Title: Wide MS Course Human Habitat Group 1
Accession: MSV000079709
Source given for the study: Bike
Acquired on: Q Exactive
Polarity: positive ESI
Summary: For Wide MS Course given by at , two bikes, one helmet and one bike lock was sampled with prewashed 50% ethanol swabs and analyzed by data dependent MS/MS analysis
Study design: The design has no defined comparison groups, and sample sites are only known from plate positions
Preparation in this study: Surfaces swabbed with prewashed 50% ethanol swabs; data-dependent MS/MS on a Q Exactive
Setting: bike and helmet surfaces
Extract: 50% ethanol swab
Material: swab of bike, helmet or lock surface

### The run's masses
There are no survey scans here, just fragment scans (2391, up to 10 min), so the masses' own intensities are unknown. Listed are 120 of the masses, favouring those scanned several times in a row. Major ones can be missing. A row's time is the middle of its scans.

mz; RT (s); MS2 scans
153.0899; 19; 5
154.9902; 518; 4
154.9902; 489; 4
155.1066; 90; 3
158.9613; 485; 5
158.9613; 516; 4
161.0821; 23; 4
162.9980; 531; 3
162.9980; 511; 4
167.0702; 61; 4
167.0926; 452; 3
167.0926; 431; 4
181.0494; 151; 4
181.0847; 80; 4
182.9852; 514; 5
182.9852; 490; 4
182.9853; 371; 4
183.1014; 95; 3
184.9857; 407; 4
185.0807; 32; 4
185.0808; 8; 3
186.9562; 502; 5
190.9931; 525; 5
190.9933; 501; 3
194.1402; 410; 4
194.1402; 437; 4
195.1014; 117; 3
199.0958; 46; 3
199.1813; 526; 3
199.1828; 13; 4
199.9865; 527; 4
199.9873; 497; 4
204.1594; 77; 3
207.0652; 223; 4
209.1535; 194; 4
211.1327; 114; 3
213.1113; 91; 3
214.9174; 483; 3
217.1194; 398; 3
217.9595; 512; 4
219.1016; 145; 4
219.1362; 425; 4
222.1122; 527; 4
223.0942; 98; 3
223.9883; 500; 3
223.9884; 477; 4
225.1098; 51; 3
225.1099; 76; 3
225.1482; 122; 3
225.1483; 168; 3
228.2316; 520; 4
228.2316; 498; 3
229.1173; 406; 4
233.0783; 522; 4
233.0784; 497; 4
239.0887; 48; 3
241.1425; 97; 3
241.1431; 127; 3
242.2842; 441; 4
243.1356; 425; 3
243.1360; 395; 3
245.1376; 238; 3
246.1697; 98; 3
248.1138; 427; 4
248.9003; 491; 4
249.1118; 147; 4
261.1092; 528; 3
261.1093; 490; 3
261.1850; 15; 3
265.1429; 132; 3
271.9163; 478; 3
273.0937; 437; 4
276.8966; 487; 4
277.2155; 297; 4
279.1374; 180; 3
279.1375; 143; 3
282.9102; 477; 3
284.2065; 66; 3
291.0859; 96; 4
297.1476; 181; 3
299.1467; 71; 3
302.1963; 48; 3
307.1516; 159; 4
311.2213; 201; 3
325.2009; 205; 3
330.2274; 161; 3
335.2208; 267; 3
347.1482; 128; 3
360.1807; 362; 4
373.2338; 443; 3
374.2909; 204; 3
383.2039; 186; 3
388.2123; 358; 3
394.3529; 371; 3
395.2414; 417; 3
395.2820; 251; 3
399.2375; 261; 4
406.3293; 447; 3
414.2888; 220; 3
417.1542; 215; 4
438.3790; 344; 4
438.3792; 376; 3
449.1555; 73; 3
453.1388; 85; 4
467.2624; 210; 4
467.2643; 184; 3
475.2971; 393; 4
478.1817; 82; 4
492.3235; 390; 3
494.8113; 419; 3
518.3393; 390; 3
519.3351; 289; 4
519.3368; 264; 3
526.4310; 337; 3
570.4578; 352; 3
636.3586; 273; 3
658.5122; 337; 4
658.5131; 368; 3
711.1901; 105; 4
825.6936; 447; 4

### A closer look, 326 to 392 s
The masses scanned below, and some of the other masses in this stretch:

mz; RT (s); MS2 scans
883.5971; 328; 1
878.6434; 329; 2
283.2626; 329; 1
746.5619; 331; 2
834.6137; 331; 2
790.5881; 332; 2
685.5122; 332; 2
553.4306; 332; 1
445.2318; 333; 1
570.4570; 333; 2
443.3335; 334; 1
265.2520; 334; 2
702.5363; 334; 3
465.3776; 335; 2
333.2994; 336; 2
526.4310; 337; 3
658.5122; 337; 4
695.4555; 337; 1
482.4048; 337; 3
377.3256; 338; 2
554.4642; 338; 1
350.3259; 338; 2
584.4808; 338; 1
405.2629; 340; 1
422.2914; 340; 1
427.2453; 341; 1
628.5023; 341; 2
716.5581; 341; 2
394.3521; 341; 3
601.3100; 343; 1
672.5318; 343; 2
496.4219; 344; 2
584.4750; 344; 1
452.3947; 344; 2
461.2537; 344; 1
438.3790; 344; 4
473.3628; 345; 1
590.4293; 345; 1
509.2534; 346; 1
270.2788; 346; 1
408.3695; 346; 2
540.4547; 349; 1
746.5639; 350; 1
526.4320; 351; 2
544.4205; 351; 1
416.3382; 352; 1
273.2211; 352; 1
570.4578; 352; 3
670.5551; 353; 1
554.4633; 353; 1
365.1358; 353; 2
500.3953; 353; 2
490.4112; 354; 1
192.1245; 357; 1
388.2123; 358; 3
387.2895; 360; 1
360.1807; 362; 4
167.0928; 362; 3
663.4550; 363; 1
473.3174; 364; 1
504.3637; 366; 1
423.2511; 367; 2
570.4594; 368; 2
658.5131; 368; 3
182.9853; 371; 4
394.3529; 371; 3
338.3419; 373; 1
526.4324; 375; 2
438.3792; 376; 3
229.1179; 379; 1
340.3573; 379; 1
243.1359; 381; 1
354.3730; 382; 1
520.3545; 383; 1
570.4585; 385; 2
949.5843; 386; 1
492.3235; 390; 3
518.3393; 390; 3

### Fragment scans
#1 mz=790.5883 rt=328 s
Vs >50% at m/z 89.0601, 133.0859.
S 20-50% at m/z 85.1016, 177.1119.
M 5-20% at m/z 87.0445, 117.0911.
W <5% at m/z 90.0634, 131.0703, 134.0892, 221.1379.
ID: Ion C39H84NO14+, likely [M+NH4]+ of C39H80O14; structure open.
Peak assignments: 221.1379 C10H21O5+; 177.1119 C8H17O4+; 133.0859 C6H13O3+; 131.0703 C6H11O3+; 117.0911 C6H13O2+; 89.0601 C4H9O2+; 87.0445 C4H7O2+; 85.1016 C6H13+
Chance of each structure for C39H80O14 [M+NH4]+: CCCCCCCCCCCCCOCCOCCOCCOCCOCCOCCOCCOCCOCCOCCOCCOCCOCCO: 0.45; CC(C)CCCCCCCCCCOCCOCCOCCOCCOCCOCCOCCOCCOCCOCCOCCOCCOCCO: 0.05; none of these: 0.50

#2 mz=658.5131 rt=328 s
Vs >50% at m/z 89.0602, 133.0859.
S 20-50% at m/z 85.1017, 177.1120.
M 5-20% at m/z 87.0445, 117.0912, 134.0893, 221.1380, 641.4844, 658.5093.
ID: Tentatively C13-Alcohol-10-ethoxylate, CCCCCCCCCCCCCOCCOCCOCCOCCOCCOCCOCCOCCOCCOCCO or a related isomer (C33H68O11, [M+NH4]+).
Peak assignments: 658.5093 C33H72NO11+ precursor; 641.4844 C33H69O11+; 221.1380 C10H21O5+; 177.1120 C8H17O4+; 133.0859 C6H13O3+; 117.0912 C6H13O2+; 89.0602 C4H9O2+; 87.0445 C4H7O2+; 85.1017 C6H13+
Chance of each structure for C33H68O11 [M+NH4]+: C13-Alcohol-10-ethoxylate, CCCCCCCCCCCCCOCCOCCOCCOCCOCCOCCOCCOCCOCCOCCO: 0.41; CC(C)CCCCCCCCCCOCCOCCOCCOCCOCCOCCOCCOCCOCCOCCO: 0.05; none of these: 0.54

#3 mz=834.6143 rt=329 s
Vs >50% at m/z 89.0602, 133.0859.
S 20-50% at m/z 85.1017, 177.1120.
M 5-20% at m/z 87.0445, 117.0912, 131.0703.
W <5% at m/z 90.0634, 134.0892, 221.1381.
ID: Tentatively CCCCCCCCCCCCCOCCOCCOCCOCCOCCOCCOCCOCCOCCOCCOCCOCCOCCOCCO or a related isomer (C41H84O15, [M+NH4]+).
Peak assignments: 221.1381 C10H21O5+; 177.1120 C8H17O4+; 133.0859 C6H13O3+; 131.0703 C6H11O3+; 117.0912 C6H13O2+; 89.0602 C4H9O2+; 87.0445 C4H7O2+; 85.1017 C6H13+
Chance of each structure for C41H84O15 [M+NH4]+: CCCCCCCCCCCCCOCCOCCOCCOCCOCCOCCOCCOCCOCCOCCOCCOCCOCCOCCO: 0.37; CC(C)CCCCCCCCCCOCCOCCOCCOCCOCCOCCOCCOCCOCCOCCOCCOCCOCCOCCO: 0.05; none of these: 0.58

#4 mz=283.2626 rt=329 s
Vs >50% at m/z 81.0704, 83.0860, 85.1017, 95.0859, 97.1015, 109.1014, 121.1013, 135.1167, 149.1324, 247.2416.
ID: Ion C18H35O2+, likely [M+H]+ of C18H34O2; structure open.
Peak assignments: 247.2416 C18H31+; 149.1324 C11H17+; 135.1167 C10H15+; 109.1014 C8H13+; 97.1015 C7H13+; 95.0859 C7H11+; 85.1017 C6H13+; 83.0860 C6H11+; 81.0704 C6H9+

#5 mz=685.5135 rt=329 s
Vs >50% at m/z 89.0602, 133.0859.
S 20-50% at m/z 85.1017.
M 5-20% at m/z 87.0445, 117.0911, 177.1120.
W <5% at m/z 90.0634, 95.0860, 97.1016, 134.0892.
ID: Small ions: 133.0859 C6H13O3+, 117.0911 C6H13O2+, 89.0602 C4H9O2+, 87.0445 C4H7O2+, 85.1017 C6H13+. Commonly read as 133.0859 (polyethylene glycol unit), 89.0602 (polyethylene glycol unit), though other structures fit. No formula scored well. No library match.

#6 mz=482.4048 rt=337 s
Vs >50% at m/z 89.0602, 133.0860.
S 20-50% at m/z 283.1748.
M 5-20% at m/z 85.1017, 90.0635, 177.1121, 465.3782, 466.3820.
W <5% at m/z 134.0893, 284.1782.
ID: Ion C25H56NO7+, likely [M+NH4]+ of C25H52O7; structure open.
Peak assignments: 465.3782 C25H53O7+; 283.1748 C12H27O7+; 85.1017 C6H13+
Chance of each structure for C25H52O7 [M+NH4]+: CCCCCCCCCCCCCOCCOCCOCCOCCOCCOCCO: 0.27; CCCCCCCCCCCC(C)OCCOCCOCCOCCOCCOCCO (in silico): 0.08; none of these: 0.65

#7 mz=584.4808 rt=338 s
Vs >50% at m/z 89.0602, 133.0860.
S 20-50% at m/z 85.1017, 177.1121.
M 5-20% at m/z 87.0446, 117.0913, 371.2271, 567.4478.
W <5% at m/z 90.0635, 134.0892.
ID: Small ions: 133.0860 C6H13O3+, 117.0913 C6H13O2+, 89.0602 C4H9O2+, 87.0446 C4H7O2+, 85.1017 C6H13+. Commonly read as 133.0860 (polyethylene glycol unit), 89.0602 (polyethylene glycol unit), though other structures fit. No formula scored well. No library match.

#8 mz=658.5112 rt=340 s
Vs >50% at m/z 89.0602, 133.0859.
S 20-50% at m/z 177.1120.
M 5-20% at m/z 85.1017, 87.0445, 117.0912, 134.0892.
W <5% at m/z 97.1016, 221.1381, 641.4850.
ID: Tentatively C13-Alcohol-10-ethoxylate, CCCCCCCCCCCCCOCCOCCOCCOCCOCCOCCOCCOCCOCCOCCO or a related isomer (C33H68O11, [M+NH4]+).
Peak assignments: 641.4850 C33H69O11+; 221.1381 C10H21O5+; 177.1120 C8H17O4+; 133.0859 C6H13O3+; 117.0912 C6H13O2+; 97.1016 C7H13+; 89.0602 C4H9O2+; 87.0445 C4H7O2+; 85.1017 C6H13+
Chance of each structure for C33H68O11 [M+NH4]+: C13-Alcohol-10-ethoxylate, CCCCCCCCCCCCCOCCOCCOCCOCCOCCOCCOCCOCCOCCOCCO: 0.41; CC(C)CCCCCCCCCCOCCOCCOCCOCCOCCOCCOCCOCCOCCOCCO: 0.05; none of these: 0.54

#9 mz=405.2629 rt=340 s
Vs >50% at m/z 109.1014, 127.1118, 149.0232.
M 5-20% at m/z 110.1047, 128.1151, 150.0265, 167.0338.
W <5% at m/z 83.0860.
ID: Ion C24H37O5+, likely [M+H]+ of C24H36O5; structure open.
Peak assignments: 167.0338 C8H7O4+; 149.0232 C8H5O3+; 127.1118 C8H15O+; 109.1014 C8H13+; 83.0860 C6H11+

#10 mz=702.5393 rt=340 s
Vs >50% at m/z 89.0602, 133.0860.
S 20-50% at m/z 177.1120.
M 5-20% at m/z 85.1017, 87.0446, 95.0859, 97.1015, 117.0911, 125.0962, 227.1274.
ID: Ion C35H76NO12+, likely [M+NH4]+ of C35H72O12; structure open.
Peak assignments: 227.1274 C12H19O4+; 177.1120 C8H17O4+; 133.0860 C6H13O3+; 117.0911 C6H13O2+; 97.1015 C7H13+; 95.0859 C7H11+; 89.0602 C4H9O2+; 87.0446 C4H7O2+; 85.1017 C6H13+
Chance of each structure for C35H72O12 [M+NH4]+: CCCCCCCCCCCCCOCCOCCOCCOCCOCCOCCOCCOCCOCCOCCOCCO: 0.47; CC(C)CCCCCCCCCCOCCOCCOCCOCCOCCOCCOCCOCCOCCOCCOCCO: 0.04; none of these: 0.49

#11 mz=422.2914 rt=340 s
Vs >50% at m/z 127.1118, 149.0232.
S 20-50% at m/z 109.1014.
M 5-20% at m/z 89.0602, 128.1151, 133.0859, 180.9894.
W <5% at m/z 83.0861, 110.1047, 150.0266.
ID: Composition C24H40NO5+; not identified further.
Peak assignments: 149.0232 C8H5O3+; 127.1118 C8H15O+; 109.1014 C8H13+; 83.0861 C6H11+
Chance of each structure for C24H36O5 [M+NH4]+: CCCCC(CC)COC(=O)c1ccccc1C(=O)OCC(CC)CCC(C)=O (in silico): 0.11; none of these: 0.89

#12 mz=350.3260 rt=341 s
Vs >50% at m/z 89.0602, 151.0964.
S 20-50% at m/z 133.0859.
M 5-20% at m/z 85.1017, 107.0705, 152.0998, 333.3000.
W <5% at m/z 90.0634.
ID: Tentatively 2-[2-(2-tridecoxyethoxy)ethoxy]ethanol, CCCCCCCCCCCCCOCCOCCOCCO or a related isomer (C19H40O4, [M+NH4]+). Class: Organooxygen compounds.
Peak assignments: 333.3000 C19H41O4+; 151.0964 C6H15O4+; 107.0705 C4H11O3+; 85.1017 C6H13+

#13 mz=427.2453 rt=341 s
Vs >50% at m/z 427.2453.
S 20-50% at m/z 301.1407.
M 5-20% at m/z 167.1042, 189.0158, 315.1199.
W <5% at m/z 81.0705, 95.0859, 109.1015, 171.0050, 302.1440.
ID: Comes out with scan 9, and together they fit one molecule, C24H36O5, as [M+H]+ there and [M+Na]+ here. That would make the ion C24H36NaO5+.
Peak assignments: 427.2453 C24H36NaO5+ precursor; 315.1199 C16H20NaO5+; 301.1407 C16H22NaO4+; 189.0158 C8H6NaO4+; 167.1042 C8H16NaO2+; 109.1015 C8H13+; 95.0859 C7H11+; 81.0705 C6H9+
Chance of each structure for C24H36O5 [M+Na]+: CCCCC(CC)COC(=O)c1ccccc1C(=O)OCC(CC)CCC(C)=O (in silico): 0.08; 2-O-octanoyl 1-O-octyl benzene-1,2-dicarboxylate, CCCCCCCCOC(=O)c1ccccc1C(=O)OC(=O)CCCCCCC: 0.05; none of these: 0.87

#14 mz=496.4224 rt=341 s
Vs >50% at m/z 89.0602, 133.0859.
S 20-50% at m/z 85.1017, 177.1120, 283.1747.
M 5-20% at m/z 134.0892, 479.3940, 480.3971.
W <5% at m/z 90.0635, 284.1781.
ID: Ion C26H58NO7+, likely [M+NH4]+ of C26H54O7; structure open. This scan alone may not settle the call.
Peak assignments: 479.3940 C26H55O7+; 283.1747 C12H27O7+; 85.1017 C6H13+
Chance of each structure for C26H54O7 [M+NH4]+: 3,6,9,12,15,18-Hexaoxadotriacontan-1-ol, CCCCCCCCCCCCCCOCCOCCOCCOCCOCCOCCO: 0.25; CCCCCCCCCCCCC(C)OCCOCCOCCOCCOCCOCCO (in silico): 0.05; none of these: 0.70

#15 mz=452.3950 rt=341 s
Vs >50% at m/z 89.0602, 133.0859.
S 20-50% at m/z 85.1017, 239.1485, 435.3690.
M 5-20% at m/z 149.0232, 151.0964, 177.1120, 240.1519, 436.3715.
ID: Tentatively CCCCCCCCCCCCCCOCCOCCOCCOCCOCCO or a related isomer (C24H50O6, [M+NH4]+).
Peak assignments: 435.3690 C24H51O6+; 239.1485 C10H23O6+; 151.0964 C6H15O4+; 85.1017 C6H13+

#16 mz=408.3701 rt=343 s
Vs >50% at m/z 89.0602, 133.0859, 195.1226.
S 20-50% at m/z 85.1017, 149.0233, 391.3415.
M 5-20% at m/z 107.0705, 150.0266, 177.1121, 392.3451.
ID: Tentatively 2-[2-[2-(2-tetradecoxyethoxy)ethoxy]ethoxy]ethanol, CCCCCCCCCCCCCCOCCOCCOCCOCCO or a related isomer (C22H46O5, [M+NH4]+).
Peak assignments: 391.3415 C22H47O5+; 195.1226 C8H19O5+; 107.0705 C4H11O3+; 85.1017 C6H13+

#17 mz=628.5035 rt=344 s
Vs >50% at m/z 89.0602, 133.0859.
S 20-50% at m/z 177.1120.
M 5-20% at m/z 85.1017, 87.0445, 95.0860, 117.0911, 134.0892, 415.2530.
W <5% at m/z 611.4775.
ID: Small ions: 133.0859 C6H13O3+, 117.0911 C6H13O2+, 95.0860 C7H11+, 89.0602 C4H9O2+, 87.0445 C4H7O2+, 85.1017 C6H13+. Commonly read as 133.0859 (polyethylene glycol unit), 89.0602 (polyethylene glycol unit), though other structures fit. No formula scored well. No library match.

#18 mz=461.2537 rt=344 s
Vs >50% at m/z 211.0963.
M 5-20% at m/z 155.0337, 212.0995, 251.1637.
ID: Composition C26H37O7+; not identified further. Class: Organooxygen compounds.
Peak assignments: 251.1637 C15H23O3+; 211.0963 C11H15O4+; 155.0337 C7H7O4+

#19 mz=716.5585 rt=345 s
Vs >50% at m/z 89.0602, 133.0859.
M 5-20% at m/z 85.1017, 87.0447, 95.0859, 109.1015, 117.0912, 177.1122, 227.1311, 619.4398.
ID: Small ions: 133.0859 C6H13O3+, 117.0912 C6H13O2+, 109.1015 C8H13+, 95.0859 C7H11+, 89.0602 C4H9O2+, 87.0447 C4H7O2+, 85.1017 C6H13+. Commonly read as 133.0859 (polyethylene glycol unit), 89.0602 (polyethylene glycol unit), though other structures fit. No formula scored well. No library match.

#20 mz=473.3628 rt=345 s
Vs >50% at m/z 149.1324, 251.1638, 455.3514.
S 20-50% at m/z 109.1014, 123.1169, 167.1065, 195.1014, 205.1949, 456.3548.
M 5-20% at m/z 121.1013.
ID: Level 3: related to the [M+H-H2O]+ ion of Asiatic Acid, CC1CCC2(C(=O)O)CCC3(C)C(=CCC4C5(C)CC(O)C(O)C(C)(CO)C5CCC43C)C2C1C, with +H2 (+2.0157 Da). Ion formula C30H49O4+. The formula is firmer than the structure.
Peak assignments: 455.3514 C30H47O3+; 251.1638 C15H23O3+; 205.1949 C15H25+; 195.1014 C11H15O3+; 167.1065 C10H15O2+; 149.1324 C11H17+; 123.1169 C9H15+; 109.1014 C8H13+

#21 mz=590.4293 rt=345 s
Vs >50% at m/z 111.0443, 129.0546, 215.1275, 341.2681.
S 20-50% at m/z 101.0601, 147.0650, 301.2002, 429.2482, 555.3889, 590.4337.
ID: Small ions: 129.0546 C6H9O3+, 111.0443 C6H7O2+, 101.0601 C5H9O2+. No formula scored well. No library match.

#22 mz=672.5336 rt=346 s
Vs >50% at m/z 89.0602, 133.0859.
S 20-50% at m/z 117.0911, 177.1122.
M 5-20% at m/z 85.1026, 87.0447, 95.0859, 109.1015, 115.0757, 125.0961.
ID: Small ions: 133.0859 C6H13O3+, 117.0911 C6H13O2+, 115.0757 C6H11O2+, 109.1015 C8H13+, 95.0859 C7H11+, 89.0602 C4H9O2+, 87.0447 C4H7O2+. Commonly read as 133.0859 (polyethylene glycol unit), 89.0602 (polyethylene glycol unit), though other structures fit. No formula scored well. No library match.

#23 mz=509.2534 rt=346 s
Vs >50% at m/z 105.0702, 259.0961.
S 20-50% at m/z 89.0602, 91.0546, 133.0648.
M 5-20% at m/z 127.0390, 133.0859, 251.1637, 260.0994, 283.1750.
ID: Level 4: C30H37O7+.
Peak assignments: 283.1750 C12H27O7+; 259.0961 C15H15O4+; 251.1637 C15H23O3+; 133.0648 C9H9O+; 127.0390 C6H7O3+; 105.0702 C8H9+; 91.0546 C7H7+

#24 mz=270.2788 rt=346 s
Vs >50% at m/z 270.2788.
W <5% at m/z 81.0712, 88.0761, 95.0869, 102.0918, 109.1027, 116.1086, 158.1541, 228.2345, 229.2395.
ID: Ion C17H36NO+, likely [M+H]+ of C17H35NO; structure open.
Peak assignments: 270.2788 C17H36NO+ precursor; 158.1541 C9H20NO+; 102.0918 C5H12NO+; 88.0761 C4H10NO+

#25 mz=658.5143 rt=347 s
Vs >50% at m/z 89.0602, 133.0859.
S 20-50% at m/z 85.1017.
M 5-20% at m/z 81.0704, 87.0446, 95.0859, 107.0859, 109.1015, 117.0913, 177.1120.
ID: Small ions: 133.0859 C6H13O3+, 117.0913 C6H13O2+, 109.1015 C8H13+, 107.0859 C8H11+, 95.0859 C7H11+, 89.0602 C4H9O2+, 87.0446 C4H7O2+, 85.1017 C6H13+, 81.0704 C6H9+. Commonly read as 133.0859 (polyethylene glycol unit), 89.0602 (polyethylene glycol unit), though other structures fit. No formula scored well. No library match.

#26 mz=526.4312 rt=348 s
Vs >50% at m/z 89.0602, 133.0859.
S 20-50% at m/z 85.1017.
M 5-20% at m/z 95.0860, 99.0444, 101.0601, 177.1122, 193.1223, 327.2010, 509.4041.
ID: Ion C27H60NO8+, likely [M+NH4]+ of C27H56O8; structure open. Class: Organooxygen compounds. This scan alone may not settle the call.
Peak assignments: 509.4041 C27H57O8+; 327.2010 C14H31O8+; 193.1223 C12H17O2+; 101.0601 C5H9O2+; 99.0444 C5H7O2+; 95.0860 C7H11+; 85.1017 C6H13+

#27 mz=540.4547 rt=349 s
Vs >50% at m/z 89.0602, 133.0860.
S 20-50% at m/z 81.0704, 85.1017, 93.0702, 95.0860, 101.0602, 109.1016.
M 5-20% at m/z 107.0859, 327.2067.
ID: Small ions: 133.0860 C6H13O3+, 109.1016 C8H13+, 107.0859 C8H11+, 101.0602 C5H9O2+, 95.0860 C7H11+, 93.0702 C7H9+, 89.0602 C4H9O2+, 85.1017 C6H13+, 81.0704 C6H9+. Commonly read as 133.0860 (polyethylene glycol unit), 89.0602 (polyethylene glycol unit), though other structures fit. No formula scored well. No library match.

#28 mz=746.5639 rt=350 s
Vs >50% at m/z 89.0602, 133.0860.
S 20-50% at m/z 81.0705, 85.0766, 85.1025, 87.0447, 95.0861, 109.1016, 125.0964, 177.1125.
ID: Ion formula probably C37H80NO13+. This scan alone may not settle the call.
Peak assignments: 177.1125 C8H17O4+; 133.0860 C6H13O3+; 109.1016 C8H13+; 95.0861 C7H11+; 89.0602 C4H9O2+; 87.0447 C4H7O2+; 81.0705 C6H9+
Chance of each structure for C37H76O13 [M+NH4]+: CCCCCCCCCCCCCOCCOCCOCCOCCOCCOCCOCCOCCOCCOCCOCCOCCO: 0.17; none of these: 0.83

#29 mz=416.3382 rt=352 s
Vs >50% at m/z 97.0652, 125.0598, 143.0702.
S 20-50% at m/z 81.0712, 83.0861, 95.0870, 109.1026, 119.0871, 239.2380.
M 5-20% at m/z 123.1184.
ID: Small ions: 143.0702 C7H11O3+, 125.0598 C7H9O2+, 97.0652 C6H9O+, 83.0861 C6H11+. Formula candidates: C23H46NO5+ 0.15. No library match.

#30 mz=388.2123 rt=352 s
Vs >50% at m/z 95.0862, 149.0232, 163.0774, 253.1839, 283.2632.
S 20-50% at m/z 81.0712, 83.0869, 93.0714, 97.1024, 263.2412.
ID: Ion formula probably C22H30NO5+. This scan alone may not settle the call.

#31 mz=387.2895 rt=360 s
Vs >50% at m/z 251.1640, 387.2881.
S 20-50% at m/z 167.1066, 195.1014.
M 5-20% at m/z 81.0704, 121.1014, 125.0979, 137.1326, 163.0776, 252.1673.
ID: Ion C25H39O3+, likely [M+H]+ of C25H38O3; structure open.
Peak assignments: 387.2881 C25H39O3+ precursor; 251.1640 C15H23O3+; 195.1014 C11H15O3+; 167.1066 C10H15O2+; 137.1326 C10H17+; 81.0704 C6H9+
Chance of each structure for C25H38O3 [M+H]+: CC(C)CC(CC1=CCC2CC1C2(C)C)C1C(=O)C(C)(C)C(=O)C(C)(C)C1=O: 0.15; C=CC1(CCC=C(C)C)CC(CC(C)C)C2=C(O1)C(C)(C)C(=O)C(C)(C)C2=O: 0.09; CC(C)CC1CC2(CCC3CC2C3(C)C)OC2=C1C(=O)C(C)(C)C(=O)C2(C)C: 0.08; CC(C)CC1CC2(CC3CC(C2)C3(C)C)OC2=C1C(=O)C(C)(C)C(=O)C2(C)C: 0.06; CC(C)CC1C2=C(OC3(C)C=CC(C(C)C)CC13)C(C)(C)C(=O)C(C)(C)C2=O: 0.05; none of these: 0.57

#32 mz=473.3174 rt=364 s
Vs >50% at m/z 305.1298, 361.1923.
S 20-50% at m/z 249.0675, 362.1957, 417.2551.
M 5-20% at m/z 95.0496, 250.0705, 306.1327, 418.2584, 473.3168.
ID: Ion C29H46O3P+, likely [M+H]+ of C29H45O3P; structure open.
Peak assignments: 473.3168 C29H46O3P+ precursor; 417.2551 C25H38O3P+; 361.1923 C21H30O3P+; 305.1298 C17H22O3P+; 249.0675 C13H14O3P+
Chance of each structure for C29H45O3P [M+H]+: CC(C)(C)c1ccc(OP(C)(=O)Oc2ccc(C(C)(C)C)cc2C(C)(C)C)c(C(C)(C)C)c1: 0.25; bis(2,4-ditert-butylphenyl) methyl phosphite, COP(Oc1ccc(C(C)(C)C)cc1C(C)(C)C)Oc1ccc(C(C)(C)C)cc1C(C)(C)C: 0.14; Cc1cc(C(C)(C)C)c(OP(O)Oc2ccc(C(C)(C)C)cc2C(C)(C)C)c(C(C)(C)C)c1: 0.11; none of these: 0.50

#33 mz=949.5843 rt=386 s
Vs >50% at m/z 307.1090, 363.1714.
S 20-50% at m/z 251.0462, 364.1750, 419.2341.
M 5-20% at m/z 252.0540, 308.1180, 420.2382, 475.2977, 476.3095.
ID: Ion formula probably C56H87O8P2+.
Peak assignments: 363.1714 C20H28O4P+; 307.1090 C16H20O4P+; 251.0462 C12H12O4P+

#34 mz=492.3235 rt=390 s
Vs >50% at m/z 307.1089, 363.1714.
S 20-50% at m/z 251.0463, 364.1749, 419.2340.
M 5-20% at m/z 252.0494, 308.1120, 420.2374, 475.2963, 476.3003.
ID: Tentatively bis(2,4-ditert-butylphenyl) hydrogen phosphate, CC(C)(C)c1ccc(OP(=O)(O)Oc2ccc(C(C)(C)C)cc2C(C)(C)C)c(C(C)(C)C)c1 (C28H43O4P, [M+NH4]+).
Peak assignments: 475.2963 C28H44O4P+; 419.2340 C24H36O4P+; 363.1714 C20H28O4P+; 307.1089 C16H20O4P+; 251.0463 C12H12O4P+
Chance of each structure for C28H43O4P [M+NH4]+: bis(2,4-ditert-butylphenyl) hydrogen phosphate, CC(C)(C)c1ccc(OP(=O)(O)Oc2ccc(C(C)(C)C)cc2C(C)(C)C)c(C(C)(C)C)c1: 0.64; bis(2,6-ditert-butylphenyl) hydrogen phosphate, CC(C)(C)c1cccc(C(C)(C)C)c1OP(=O)(O)Oc1c(C(C)(C)C)cccc1C(C)(C)C: 0.04; bis(3,5-ditert-butylphenyl) hydrogen phosphate, CC(C)(C)c1cc(OP(=O)(O)Oc2cc(C(C)(C)C)cc(C(C)(C)C)c2)cc(C(C)(C)C)c1: 0.03; none of these: 0.29

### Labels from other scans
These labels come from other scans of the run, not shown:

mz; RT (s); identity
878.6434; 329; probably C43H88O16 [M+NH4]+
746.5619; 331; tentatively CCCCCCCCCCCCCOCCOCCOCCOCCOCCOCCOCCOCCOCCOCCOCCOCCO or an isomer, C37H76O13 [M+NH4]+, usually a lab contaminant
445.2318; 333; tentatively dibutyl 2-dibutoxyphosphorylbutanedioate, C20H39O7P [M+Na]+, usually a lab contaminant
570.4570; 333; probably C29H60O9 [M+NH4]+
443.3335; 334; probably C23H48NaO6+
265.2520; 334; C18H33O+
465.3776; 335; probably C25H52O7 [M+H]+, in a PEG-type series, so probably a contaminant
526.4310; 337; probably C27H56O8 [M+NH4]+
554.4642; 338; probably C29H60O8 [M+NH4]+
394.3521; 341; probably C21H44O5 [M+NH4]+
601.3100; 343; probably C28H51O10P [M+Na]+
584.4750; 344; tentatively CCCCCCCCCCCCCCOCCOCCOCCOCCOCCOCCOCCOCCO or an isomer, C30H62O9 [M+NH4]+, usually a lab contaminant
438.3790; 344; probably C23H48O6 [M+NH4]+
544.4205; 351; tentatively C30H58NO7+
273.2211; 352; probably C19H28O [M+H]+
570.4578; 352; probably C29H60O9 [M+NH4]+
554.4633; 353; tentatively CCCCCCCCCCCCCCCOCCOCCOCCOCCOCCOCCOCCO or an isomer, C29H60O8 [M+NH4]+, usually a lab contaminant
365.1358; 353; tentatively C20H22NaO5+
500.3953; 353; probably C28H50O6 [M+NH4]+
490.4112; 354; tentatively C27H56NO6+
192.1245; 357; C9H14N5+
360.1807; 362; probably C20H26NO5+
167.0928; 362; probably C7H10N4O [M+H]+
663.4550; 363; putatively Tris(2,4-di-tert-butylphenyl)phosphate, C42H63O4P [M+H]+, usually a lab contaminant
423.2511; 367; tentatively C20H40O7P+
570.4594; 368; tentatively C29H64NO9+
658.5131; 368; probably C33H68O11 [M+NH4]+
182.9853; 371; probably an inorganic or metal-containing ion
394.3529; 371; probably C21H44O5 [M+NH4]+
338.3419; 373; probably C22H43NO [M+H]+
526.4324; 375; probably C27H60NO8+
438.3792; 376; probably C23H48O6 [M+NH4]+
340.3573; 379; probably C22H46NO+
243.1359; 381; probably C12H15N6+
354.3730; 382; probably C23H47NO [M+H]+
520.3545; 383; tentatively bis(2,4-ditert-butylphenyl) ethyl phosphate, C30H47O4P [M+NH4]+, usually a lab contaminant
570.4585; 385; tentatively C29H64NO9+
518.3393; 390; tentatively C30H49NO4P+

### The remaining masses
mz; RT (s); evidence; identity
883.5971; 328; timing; probably [M+Na]+ of the molecule that gives 878.6434 (C43H88O16)
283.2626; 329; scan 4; probably C18H34O2 [M+H]+
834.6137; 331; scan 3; tentatively CCCCCCCCCCCCCOCCOCCOCCOCCOCCOCCOCCOCCOCCOCCOCCOCCOCCOCCO or an isomer, C41H84O15 [M+NH4]+, usually a lab contaminant
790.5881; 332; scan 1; probably C39H80O14 [M+NH4]+
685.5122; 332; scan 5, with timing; probably [M+H]+ of the molecule that gives 702.5363 (C35H72O12)
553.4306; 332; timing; probably [M+H]+ of the molecule that gives 570.4570 (C29H60O9)
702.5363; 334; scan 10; probably C35H72O12 [M+NH4]+
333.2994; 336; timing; probably [M+H]+ of the molecule that gives 350.3259 (tentatively 2-[2-(2-tridecoxyethoxy)ethoxy]ethanol or an isomer), usually a lab contaminant
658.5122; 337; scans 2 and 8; tentatively C13-Alcohol-10-ethoxylate or an isomer, C33H68O11 [M+NH4]+, usually a lab contaminant
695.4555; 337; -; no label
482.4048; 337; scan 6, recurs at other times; probably C25H52O7 [M+NH4]+ (perhaps background, or a peak's tail)
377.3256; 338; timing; probably [M+H]+ of the molecule that gives 394.3521 (C21H44O5)
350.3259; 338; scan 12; tentatively 2-[2-(2-tridecoxyethoxy)ethoxy]ethanol or an isomer, C19H40O4 [M+NH4]+, usually a lab contaminant
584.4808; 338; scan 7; no label
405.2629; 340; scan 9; probably C24H36O5 [M+H]+
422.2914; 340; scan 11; C24H40NO5+
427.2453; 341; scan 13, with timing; probably [M+Na]+ of the molecule that gives 405.2629 (C24H36O5)
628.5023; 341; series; probably an ethoxylated polymer, one of a series with steps of C2H4O
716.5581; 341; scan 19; no label
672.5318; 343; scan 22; no label
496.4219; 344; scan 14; probably C26H54O7 [M+NH4]+, in a PEG-type series, so probably a contaminant
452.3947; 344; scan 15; tentatively CCCCCCCCCCCCCCOCCOCCOCCOCCOCCO or an isomer, C24H50O6 [M+NH4]+, usually a lab contaminant
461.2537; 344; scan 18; C26H37O7+
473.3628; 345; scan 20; C30H49O4+
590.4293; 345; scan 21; no label
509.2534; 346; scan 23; C30H37O7+
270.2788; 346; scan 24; probably C17H35NO [M+H]+
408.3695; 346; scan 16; tentatively 2-[2-[2-(2-tetradecoxyethoxy)ethoxy]ethoxy]ethanol or an isomer, C22H46O5 [M+NH4]+, usually a lab contaminant
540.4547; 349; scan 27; no label
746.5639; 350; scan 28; tentatively C37H80NO13+
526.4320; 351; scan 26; probably C27H56O8 [M+NH4]+
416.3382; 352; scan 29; no label
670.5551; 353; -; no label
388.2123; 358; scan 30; tentatively C22H30NO5+
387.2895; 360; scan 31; probably C25H38O3 [M+H]+
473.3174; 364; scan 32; probably C29H45O3P [M+H]+
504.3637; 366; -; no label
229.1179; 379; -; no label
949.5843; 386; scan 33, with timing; probably [2M+H]+ of the molecule that gives 492.3235 (C28H43O4P), usually a lab contaminant
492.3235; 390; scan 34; tentatively bis(2,4-ditert-butylphenyl) hydrogen phosphate, C28H43O4P [M+NH4]+, usually a lab contaminant

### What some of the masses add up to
- At 329 s, 2 masses probably come from one molecule, C43H88O16: 878.6434 [M+NH4]+ and 883.5971 [M+Na]+.
- At 333 s, 2 masses probably come from one molecule, C29H60O9: 570.4570 [M+NH4]+ and 553.4306 [M+H]+.
- At 334 s, 2 masses probably come from one molecule, C35H72O12: 702.5363 [M+NH4]+ and 685.5122 [M+H]+.
- At 338 s, 2 masses probably come from one molecule, tentatively 2-[2-(2-tridecoxyethoxy)ethoxy]ethanol or an isomer (C19H40O4), usually a lab contaminant: 350.3259 [M+NH4]+ and 333.2994 [M+H]+.
- At 340 s, 2 masses probably come from one molecule, C24H36O5: 405.2629 [M+H]+ and 427.2453 [M+Na]+.
- At 341 s, 2 masses probably come from one molecule, C21H44O5: 394.3521 [M+NH4]+ and 377.3256 [M+H]+.
- At 390 s, 2 masses probably come from one molecule, tentatively bis(2,4-ditert-butylphenyl) hydrogen phosphate (C28H43O4P), usually a lab contaminant: 492.3235 [M+NH4]+ and 949.5843 [2M+H]+.